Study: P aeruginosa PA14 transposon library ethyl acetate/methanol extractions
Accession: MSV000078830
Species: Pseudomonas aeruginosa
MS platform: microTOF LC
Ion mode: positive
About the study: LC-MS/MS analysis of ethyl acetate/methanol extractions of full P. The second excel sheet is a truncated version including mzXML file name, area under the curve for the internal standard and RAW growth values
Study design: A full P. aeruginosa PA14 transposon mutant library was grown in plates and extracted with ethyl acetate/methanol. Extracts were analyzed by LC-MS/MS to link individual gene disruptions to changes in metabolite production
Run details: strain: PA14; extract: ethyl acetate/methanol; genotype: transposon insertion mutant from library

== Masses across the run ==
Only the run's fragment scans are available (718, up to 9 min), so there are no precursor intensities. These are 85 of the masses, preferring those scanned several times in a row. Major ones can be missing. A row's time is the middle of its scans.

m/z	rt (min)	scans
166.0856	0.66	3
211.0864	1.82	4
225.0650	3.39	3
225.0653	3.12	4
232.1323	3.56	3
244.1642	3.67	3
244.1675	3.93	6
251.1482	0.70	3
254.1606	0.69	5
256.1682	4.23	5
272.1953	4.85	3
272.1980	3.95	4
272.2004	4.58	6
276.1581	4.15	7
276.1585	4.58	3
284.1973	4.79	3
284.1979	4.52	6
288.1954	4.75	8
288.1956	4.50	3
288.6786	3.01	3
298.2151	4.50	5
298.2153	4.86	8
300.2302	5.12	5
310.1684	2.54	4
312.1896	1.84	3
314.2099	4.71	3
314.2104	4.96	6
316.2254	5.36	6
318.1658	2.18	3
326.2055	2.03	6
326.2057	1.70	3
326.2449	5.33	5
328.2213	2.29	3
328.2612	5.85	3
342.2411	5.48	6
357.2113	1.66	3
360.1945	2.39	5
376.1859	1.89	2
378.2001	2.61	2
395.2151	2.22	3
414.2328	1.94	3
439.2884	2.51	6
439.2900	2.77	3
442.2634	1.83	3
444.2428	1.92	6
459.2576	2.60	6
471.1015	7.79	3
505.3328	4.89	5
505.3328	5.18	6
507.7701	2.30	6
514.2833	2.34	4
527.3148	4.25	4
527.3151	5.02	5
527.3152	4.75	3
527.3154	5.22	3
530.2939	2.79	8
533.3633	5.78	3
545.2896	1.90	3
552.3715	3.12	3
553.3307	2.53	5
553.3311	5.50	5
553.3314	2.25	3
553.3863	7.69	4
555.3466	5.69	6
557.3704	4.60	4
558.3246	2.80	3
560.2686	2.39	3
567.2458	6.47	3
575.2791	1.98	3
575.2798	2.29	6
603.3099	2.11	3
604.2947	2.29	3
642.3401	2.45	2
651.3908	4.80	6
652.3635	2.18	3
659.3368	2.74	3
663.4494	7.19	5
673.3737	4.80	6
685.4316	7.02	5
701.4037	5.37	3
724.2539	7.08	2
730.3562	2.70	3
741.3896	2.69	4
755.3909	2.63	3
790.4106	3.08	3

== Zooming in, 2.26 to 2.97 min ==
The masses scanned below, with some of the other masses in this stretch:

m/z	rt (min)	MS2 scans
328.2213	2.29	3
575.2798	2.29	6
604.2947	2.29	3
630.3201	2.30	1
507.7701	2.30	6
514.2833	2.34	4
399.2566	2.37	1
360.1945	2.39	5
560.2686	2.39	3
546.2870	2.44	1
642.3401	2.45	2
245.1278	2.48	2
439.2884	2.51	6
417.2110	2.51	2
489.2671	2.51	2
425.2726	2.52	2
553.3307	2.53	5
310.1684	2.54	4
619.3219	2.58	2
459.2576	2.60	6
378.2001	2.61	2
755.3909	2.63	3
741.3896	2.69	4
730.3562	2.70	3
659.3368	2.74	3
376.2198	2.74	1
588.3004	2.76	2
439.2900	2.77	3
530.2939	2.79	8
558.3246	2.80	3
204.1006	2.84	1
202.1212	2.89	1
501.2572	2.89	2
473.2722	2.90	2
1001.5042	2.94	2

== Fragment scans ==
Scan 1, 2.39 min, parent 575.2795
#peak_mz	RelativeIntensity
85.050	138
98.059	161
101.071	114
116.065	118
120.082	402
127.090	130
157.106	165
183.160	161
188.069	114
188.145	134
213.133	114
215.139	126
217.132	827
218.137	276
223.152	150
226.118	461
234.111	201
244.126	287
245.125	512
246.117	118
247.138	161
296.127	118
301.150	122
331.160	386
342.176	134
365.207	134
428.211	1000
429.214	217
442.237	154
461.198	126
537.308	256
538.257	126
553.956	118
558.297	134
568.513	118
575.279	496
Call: Tentatively NC(=O)CCC(NC(=O)C1CCCN1C(=O)C1CCCN1C(=O)C(N)Cc1ccccc1)C(=O)NC(CO)C(=O)O or a related isomer (C27H38N6O8, [M+H]+). Class: Polypeptides. A better scan would help confirm this.
Peak assignments: m/z 101.071 C4H9N2O+; m/z 120.082 C8H10N+; m/z 183.160 C9H19N4+; m/z 188.145 C13H18N+; m/z 213.133 C9H17N4O2+; m/z 215.139 C10H19N2O3+; m/z 226.118 C10H16N3O3+; m/z 245.125 C9H17N4O4+; m/z 247.138 C9H19N4O4+; m/z 342.176 C14H24N5O5+; m/z 442.237 C24H32N3O5+; m/z 575.279 precursor

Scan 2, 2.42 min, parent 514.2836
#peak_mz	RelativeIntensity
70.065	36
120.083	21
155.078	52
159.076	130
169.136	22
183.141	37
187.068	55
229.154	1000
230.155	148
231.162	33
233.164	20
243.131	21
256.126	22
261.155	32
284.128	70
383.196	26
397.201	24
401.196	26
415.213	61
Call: Ion C23H40N5O8+, likely [M+H]+ of C23H39N5O8; structure open.
Peak assignments: m/z 159.076 C6H11N2O3+; m/z 229.154 C11H21N2O3+

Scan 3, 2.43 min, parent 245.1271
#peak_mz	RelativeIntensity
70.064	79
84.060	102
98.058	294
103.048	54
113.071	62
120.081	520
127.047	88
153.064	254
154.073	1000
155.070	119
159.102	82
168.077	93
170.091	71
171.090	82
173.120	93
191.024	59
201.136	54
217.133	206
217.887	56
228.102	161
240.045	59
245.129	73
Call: Tentatively cyclo(L-Phe-D-Pro), O=C1NC(Cc2ccccc2)C(=O)N2CCCC12 or a related isomer (C14H16N2O2, [M+H]+).
Peak assignments: m/z 70.064 C4H8N+; m/z 103.048 C3H7N2O2+; m/z 113.071 C5H9N2O+; m/z 120.081 C8H10N+; m/z 153.064 C7H9N2O2+; m/z 171.090 C11H11N2+; m/z 217.133 C13H17N2O+; m/z 228.102 C14H14NO2+; m/z 245.129 precursor
Candidates for C14H16N2O2 [M+H]+, with the chance of each: cyclo(L-Phe-D-Pro), O=C1NC(Cc2ccccc2)C(=O)N2CCCC12 (0.33); other (0.67)

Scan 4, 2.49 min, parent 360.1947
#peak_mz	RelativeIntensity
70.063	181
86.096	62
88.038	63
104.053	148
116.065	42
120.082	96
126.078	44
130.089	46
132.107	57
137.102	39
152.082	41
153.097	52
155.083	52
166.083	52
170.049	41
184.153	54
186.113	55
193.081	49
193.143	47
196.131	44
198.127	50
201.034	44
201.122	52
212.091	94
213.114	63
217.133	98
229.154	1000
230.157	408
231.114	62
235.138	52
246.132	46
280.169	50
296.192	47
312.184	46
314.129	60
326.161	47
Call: Best ion formula, uncertain: C16H30N3O4S+. A better scan would help confirm this.
Peak assignments: m/z 86.096 C5H12N+; m/z 88.038 C3H6NO2+; m/z 104.053 C4H10NS+; m/z 152.082 C7H10N3O+; m/z 155.083 C7H11N2O2+; m/z 166.083 C4H12N3O4+; m/z 170.049 C4H12NO4S+; m/z 186.113 C9H16NO3+; m/z 193.081 C10H13N2S+; m/z 193.143 C9H21O4+; m/z 198.127 C14H16N+; m/z 201.034 C7H9N2O3S+; m/z 201.122 C9H17N2O3+; m/z 212.091 C10H14NO4+; m/z 213.114 C11H17O4+; m/z 217.133 C13H17N2O+; m/z 229.154 C11H21N2O3+; m/z 235.138 C11H23O3S+; m/z 246.132 C15H20NS+
Candidates for C16H29N3O4S [M+H]+, with the chance of each: Met-Pro-Ile, CCC(C)C(NC(=O)C1CCCN1C(=O)C(N)CCSC)C(=O)O (0.21); Met-Pro-Leu, CSCCC(N)C(=O)N1CCCC1C(=O)NC(CC(C)C)C(=O)O (0.05); other (0.74)

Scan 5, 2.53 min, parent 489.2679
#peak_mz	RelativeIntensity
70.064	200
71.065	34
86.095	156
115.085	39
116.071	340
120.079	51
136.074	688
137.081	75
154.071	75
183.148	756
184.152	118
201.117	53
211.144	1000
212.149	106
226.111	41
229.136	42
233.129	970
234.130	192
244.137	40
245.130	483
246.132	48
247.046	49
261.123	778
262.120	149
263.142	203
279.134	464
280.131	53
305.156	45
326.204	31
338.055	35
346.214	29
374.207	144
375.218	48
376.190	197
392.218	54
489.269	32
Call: Tentatively CC(C)CC(N)C(=O)N1CCCC1C(=O)NC(Cc1ccc(O)cc1)C(=O)N1CCCC1C(=O)O or a related isomer (C25H36N4O6, [M+H]+).
Peak assignments: m/z 70.064 C4H8N+; m/z 86.095 C5H12N+; m/z 116.071 C5H10NO2+; m/z 120.079 C8H10N+; m/z 154.071 C4H12NO5+; m/z 183.148 C10H19N2O+; m/z 211.144 C11H19N2O2+; m/z 229.136 C14H17N2O+; m/z 233.129 C13H17N2O2+; m/z 247.046 C10H7N4O4+; m/z 261.123 C14H17N2O3+; m/z 263.142 C19H19O+; m/z 279.134 C14H19N2O4+; m/z 374.207 C20H28N3O4+; m/z 392.218 C20H30N3O5+; m/z 489.269 precursor
Candidates for C25H36N4O6 [M+H]+, with the chance of each: CC(C)CC(N)C(=O)N1CCCC1C(=O)NC(Cc1ccc(O)cc1)C(=O)N1CCCC1C(=O)O (0.38); CCC(C)C(N)C(=O)N1CCCC1C(=O)NC(Cc1ccc(O)cc1)C(=O)N1CCCC1C(=O)O (in silico) (0.06); other (0.56)

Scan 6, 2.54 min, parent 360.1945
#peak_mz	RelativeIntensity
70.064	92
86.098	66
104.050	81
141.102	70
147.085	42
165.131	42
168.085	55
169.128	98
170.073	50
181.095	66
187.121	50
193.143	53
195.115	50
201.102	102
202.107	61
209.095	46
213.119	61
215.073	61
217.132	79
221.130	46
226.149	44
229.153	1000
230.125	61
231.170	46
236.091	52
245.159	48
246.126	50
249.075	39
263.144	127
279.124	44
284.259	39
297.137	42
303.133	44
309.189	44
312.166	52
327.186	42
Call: Best ion formula, uncertain: C16H30N3O4S+. A better scan would help confirm this.
Peak assignments: m/z 70.064 C4H8N+; m/z 86.098 C5H12N+; m/z 104.050 C7H6N+; m/z 141.102 C7H13N2O+; m/z 147.085 C7H15OS+; m/z 168.085 C9H14NS+; m/z 181.095 C9H13N2O2+; m/z 193.143 C9H21O4+; m/z 202.107 C9H16NO4+; m/z 209.095 C7H17N2O3S+; m/z 215.073 C10H15O3S+; m/z 217.132 C13H17N2O+; m/z 229.153 C11H21N2O3+; m/z 231.170 C11H23N2O3+; m/z 245.159 C13H25O2S+; m/z 263.144 C11H23N2O3S+
Candidates for C16H29N3O4S [M+H]+, with the chance of each: Met-Pro-Ile, CCC(C)C(NC(=O)C1CCCN1C(=O)C(N)CCSC)C(=O)O (0.24); Met-Pro-Leu, CSCCC(N)C(=O)N1CCCC1C(=O)NC(CC(C)C)C(=O)O (0.06); CSCCC(N)C(=O)N1CCC(C(=O)NC(C(=O)O)C(C)C)CC1 (0.04); other (0.66)

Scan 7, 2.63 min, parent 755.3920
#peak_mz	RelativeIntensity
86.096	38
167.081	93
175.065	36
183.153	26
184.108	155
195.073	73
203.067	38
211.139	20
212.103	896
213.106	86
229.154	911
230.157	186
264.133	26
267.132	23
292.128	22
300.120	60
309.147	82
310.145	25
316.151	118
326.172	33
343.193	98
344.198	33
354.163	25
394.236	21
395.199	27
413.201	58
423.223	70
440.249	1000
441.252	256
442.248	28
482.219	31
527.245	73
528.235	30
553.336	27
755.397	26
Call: Ion C33H55N8O12+, likely [M+H]+ of C33H54N8O12; structure open.
Peak assignments: m/z 184.108 C8H14N3O2+; m/z 212.103 C9H14N3O3+; m/z 755.397 precursor

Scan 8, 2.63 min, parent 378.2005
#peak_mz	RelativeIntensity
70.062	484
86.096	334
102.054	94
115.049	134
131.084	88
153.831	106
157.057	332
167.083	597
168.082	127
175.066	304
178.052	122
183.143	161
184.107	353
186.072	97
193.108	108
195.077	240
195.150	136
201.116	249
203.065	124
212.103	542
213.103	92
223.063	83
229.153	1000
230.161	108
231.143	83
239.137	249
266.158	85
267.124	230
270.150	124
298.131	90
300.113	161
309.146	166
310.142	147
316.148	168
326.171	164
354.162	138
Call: Likely magnesium adduct ion: MgC18H30N2O5+.

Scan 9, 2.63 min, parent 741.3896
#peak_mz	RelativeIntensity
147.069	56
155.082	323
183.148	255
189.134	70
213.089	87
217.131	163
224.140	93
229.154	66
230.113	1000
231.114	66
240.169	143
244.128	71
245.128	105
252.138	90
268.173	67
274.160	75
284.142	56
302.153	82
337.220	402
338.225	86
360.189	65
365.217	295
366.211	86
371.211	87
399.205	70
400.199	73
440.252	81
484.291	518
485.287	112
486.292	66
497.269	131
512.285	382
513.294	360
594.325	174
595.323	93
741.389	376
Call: Tentatively CCC(C)C(NC(=O)C1CCCN1C(=O)CNC(=O)C1CCCN1C(=O)C(N)Cc1ccccc1)C(=O)N1CCCC1C(=O)NC(CC(N)=O)C(=O)O or a related isomer (C36H52N8O9, [M+H]+).
Peak assignments: m/z 155.082 C7H11N2O2+; m/z 189.134 C7H17N4O2+; m/z 217.131 C8H17N4O3+; m/z 224.140 C11H18N3O2+; m/z 252.138 C17H18NO+; m/z 741.389 precursor

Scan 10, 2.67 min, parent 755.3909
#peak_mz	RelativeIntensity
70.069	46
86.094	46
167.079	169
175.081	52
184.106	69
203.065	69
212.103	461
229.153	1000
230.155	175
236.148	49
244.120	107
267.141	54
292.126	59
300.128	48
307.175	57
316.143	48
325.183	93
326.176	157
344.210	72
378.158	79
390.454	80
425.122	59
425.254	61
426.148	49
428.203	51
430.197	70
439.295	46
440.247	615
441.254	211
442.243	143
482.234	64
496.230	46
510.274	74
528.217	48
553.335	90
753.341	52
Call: Ion C33H55N8O12+, likely [M+H]+ of C33H54N8O12; structure open. A better scan would help confirm this.
Peak assignments: m/z 212.103 C9H14N3O3+; m/z 292.126 C9H18N5O6+; m/z 528.217 C23H34N3O11+

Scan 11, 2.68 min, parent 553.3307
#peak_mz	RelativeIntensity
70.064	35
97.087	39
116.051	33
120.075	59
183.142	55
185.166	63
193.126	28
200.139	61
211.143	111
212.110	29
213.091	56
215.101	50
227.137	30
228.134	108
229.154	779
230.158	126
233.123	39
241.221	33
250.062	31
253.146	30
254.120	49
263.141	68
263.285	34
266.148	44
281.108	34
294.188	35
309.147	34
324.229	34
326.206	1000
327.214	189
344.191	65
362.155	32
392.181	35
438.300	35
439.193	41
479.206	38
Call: Tentatively CCC(C)C(NC(=O)C(N)CC(N)=O)C(=O)N1CCCC1C(=O)N1CCCC1C(=O)NC(CC(C)C)C(=O)O or a related isomer (C26H44N6O7, [M+H]+).
Peak assignments: m/z 185.166 C10H21N2O+; m/z 200.139 C9H18N3O2+; m/z 211.143 C11H19N2O2+; m/z 213.091 C14H13O2+; m/z 228.134 C10H18N3O3+; m/z 229.154 C11H21N2O3+; m/z 254.120 C16H16NO2+; m/z 344.191 C14H26N5O5+; m/z 439.193 C18H27N6O7+
Candidates for C26H44N6O7 [M+H]+, with the chance of each: CCC(C)C(NC(=O)C(N)CC(N)=O)C(=O)N1CCCC1C(=O)N1CCCC1C(=O)NC(CC(C)C)C(=O)O (0.08); CC(C)CC(NC(=O)C1CCCN1C(=O)C1CCCN1C(=O)C(NC(=O)C(N)CCC(N)=O)C(C)C)C(=O)O (in silico) (0.07); CCC(C)C(NC(=O)C1CCCN1C(=O)C1CCCN1C(=O)C(NC(=O)C(N)CC(N)=O)C(C)CC)C(=O)O (in silico) (0.04); other (0.81)

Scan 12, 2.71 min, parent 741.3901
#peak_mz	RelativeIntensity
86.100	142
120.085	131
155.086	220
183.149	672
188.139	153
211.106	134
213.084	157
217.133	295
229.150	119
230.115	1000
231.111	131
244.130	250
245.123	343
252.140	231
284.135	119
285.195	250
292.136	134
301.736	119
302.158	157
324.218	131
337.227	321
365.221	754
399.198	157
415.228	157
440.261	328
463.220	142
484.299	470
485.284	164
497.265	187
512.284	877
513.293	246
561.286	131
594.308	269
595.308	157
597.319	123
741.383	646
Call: Tentatively CCC(C)C(NC(=O)C1CCCN1C(=O)CNC(=O)C1CCCN1C(=O)C(N)Cc1ccccc1)C(=O)N1CCCC1C(=O)NC(CC(N)=O)C(=O)O or a related isomer (C36H52N8O9, [M+H]+).
Peak assignments: m/z 155.086 C12H11+; m/z 183.149 C10H19N2O+; m/z 188.139 C8H18N3O2+; m/z 217.133 C13H17N2O+

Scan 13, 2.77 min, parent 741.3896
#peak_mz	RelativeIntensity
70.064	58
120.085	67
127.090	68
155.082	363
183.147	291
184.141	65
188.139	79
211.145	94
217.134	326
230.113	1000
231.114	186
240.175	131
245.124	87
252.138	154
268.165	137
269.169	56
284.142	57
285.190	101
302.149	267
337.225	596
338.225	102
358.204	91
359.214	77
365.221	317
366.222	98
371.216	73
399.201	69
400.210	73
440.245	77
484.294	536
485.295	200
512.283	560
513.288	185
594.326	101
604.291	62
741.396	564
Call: Tentatively CCC(C)C(NC(=O)C1CCCN1C(=O)CNC(=O)C1CCCN1C(=O)C(N)Cc1ccccc1)C(=O)N1CCCC1C(=O)NC(CC(N)=O)C(=O)O or a related isomer (C36H52N8O9, [M+H]+).
Peak assignments: m/z 70.064 C4H8N+; m/z 155.082 C7H11N2O2+; m/z 188.139 C8H18N3O2+; m/z 211.145 C11H19N2O2+; m/z 217.134 C13H17N2O+; m/z 252.138 C17H18NO+; m/z 268.165 C13H22N3O3+; m/z 741.396 precursor

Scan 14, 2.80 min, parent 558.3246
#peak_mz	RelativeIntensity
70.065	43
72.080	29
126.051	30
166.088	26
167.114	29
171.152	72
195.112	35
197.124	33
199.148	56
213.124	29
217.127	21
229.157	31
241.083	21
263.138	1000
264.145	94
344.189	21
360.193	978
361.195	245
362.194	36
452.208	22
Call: [M+H]+ of C29H43N5O6; probably CC(C)C(N)C(=O)NC(C(=O)N1CCCC1C(=O)N1CCCC1C(=O)NC(Cc1ccccc1)C(=O)O)C(C)C or a near isomer.
Peak assignments: m/z 70.065 C4H8N+; m/z 199.148 C15H19+; m/z 360.193 C19H26N3O4+

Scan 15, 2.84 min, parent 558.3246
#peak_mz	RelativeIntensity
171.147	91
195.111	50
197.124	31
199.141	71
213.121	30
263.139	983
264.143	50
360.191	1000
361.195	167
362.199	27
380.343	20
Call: [M+H]+ of C29H43N5O6; probably CC(C)C(N)C(=O)NC(C(=O)N1CCCC1C(=O)N1CCCC1C(=O)NC(Cc1ccccc1)C(=O)O)C(C)C or a near isomer.
Peak assignments: m/z 263.139 C14H19N2O3+

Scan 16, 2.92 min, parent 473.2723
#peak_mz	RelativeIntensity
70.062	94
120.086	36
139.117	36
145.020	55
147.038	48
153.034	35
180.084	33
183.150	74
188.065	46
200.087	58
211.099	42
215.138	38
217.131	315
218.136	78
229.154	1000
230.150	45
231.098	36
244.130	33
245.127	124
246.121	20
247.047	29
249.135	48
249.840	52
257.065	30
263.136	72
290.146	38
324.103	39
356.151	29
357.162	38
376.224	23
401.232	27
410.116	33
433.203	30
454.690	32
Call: Best ion formula, uncertain: C25H37N4O5+. A better scan would help confirm this.
Peak assignments: m/z 183.150 C10H19N2O+; m/z 188.065 C6H10N3O4+; m/z 229.154 C11H21N2O3+; m/z 230.150 C10H20N3O3+; m/z 245.127 C14H17N2O2+; m/z 249.135 C12H17N4O2+
Candidates for C25H36N4O5 [M+H]+, with the chance of each: CCC(C)C(NC(=O)C1CCCN1C(=O)C(Cc1ccccc1)NC(=O)C1CCCN1)C(=O)O (in silico) (0.10); other (0.90)

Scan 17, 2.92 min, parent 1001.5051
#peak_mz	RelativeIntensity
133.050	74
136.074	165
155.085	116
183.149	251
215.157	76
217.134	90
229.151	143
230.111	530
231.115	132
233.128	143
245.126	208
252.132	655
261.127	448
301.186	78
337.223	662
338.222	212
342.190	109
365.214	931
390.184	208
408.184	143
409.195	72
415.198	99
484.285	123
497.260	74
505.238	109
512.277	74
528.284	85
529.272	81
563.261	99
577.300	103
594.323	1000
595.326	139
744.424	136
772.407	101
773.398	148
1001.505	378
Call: Best ion formula, uncertain: C50H69N10O12+. A better scan would help confirm this.
Peak assignments: m/z 155.085 C12H11+; m/z 183.149 C10H19N2O+; m/z 215.157 C14H19N2+; m/z 217.134 C13H17N2O+; m/z 1001.505 precursor
Candidates for C50H68N10O12 [M+H]+, with the chance of each: CCC(C)C(NC(=O)C1CCCN1C(=O)CNC(=O)C1CCCN1C(=O)C(Cc1ccccc1)NC(=O)C1CCCN1C(=O)C(N)Cc1ccc(O)cc1)C(=O)N1CCCC1C(=O)NC(CC(N)=O)C(=O)O (0.13); other (0.87)

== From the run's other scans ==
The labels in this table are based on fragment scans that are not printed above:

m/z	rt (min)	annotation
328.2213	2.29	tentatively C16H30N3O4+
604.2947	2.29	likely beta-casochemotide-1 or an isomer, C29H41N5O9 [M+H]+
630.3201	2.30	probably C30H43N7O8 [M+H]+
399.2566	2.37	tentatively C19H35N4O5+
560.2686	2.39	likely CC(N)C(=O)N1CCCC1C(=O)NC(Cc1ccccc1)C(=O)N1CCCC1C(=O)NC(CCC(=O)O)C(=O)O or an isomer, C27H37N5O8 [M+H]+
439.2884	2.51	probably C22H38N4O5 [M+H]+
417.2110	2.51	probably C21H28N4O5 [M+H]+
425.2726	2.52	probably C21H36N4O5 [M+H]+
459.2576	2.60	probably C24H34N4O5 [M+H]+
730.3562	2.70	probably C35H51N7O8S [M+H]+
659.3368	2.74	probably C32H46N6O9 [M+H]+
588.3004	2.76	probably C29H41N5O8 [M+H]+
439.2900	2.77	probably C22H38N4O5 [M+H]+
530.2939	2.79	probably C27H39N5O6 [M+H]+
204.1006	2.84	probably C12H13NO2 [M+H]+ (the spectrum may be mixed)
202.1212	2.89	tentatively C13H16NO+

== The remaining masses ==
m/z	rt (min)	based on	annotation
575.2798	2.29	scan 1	tentatively NC(=O)CCC(NC(=O)C1CCCN1C(=O)C1CCCN1C(=O)C(N)Cc1ccccc1)C(=O)NC(CO)C(=O)O or an isomer, C27H38N6O8 [M+H]+
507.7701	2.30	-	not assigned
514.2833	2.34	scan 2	probably C23H39N5O8 [M+H]+
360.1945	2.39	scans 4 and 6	tentatively C16H30N3O4S+
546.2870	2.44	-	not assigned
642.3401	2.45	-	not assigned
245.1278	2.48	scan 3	tentatively cyclo(L-Phe-D-Pro) or an isomer, C14H16N2O2 [M+H]+
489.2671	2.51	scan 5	tentatively CC(C)CC(N)C(=O)N1CCCC1C(=O)NC(Cc1ccc(O)cc1)C(=O)N1CCCC1C(=O)O or an isomer, C25H36N4O6 [M+H]+
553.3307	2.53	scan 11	tentatively CCC(C)C(NC(=O)C(N)CC(N)=O)C(=O)N1CCCC1C(=O)N1CCCC1C(=O)NC(CC(C)C)C(=O)O or an isomer, C26H44N6O7 [M+H]+
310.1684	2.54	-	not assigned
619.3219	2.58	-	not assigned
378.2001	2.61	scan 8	probably a magnesium adduct ion
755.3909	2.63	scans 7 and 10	probably C33H54N8O12 [M+H]+
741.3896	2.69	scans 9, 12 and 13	tentatively CCC(C)C(NC(=O)C1CCCN1C(=O)CNC(=O)C1CCCN1C(=O)C(N)Cc1ccccc1)C(=O)N1CCCC1C(=O)NC(CC(N)=O)C(=O)O or an isomer, C36H52N8O9 [M+H]+
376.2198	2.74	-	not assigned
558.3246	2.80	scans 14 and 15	likely CC(C)C(N)C(=O)NC(C(=O)N1CCCC1C(=O)N1CCCC1C(=O)NC(Cc1ccccc1)C(=O)O)C(C)C or an isomer, C29H43N5O6 [M+H]+
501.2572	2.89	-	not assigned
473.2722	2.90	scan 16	tentatively C25H37N4O5+
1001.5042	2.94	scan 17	tentatively C50H69N10O12+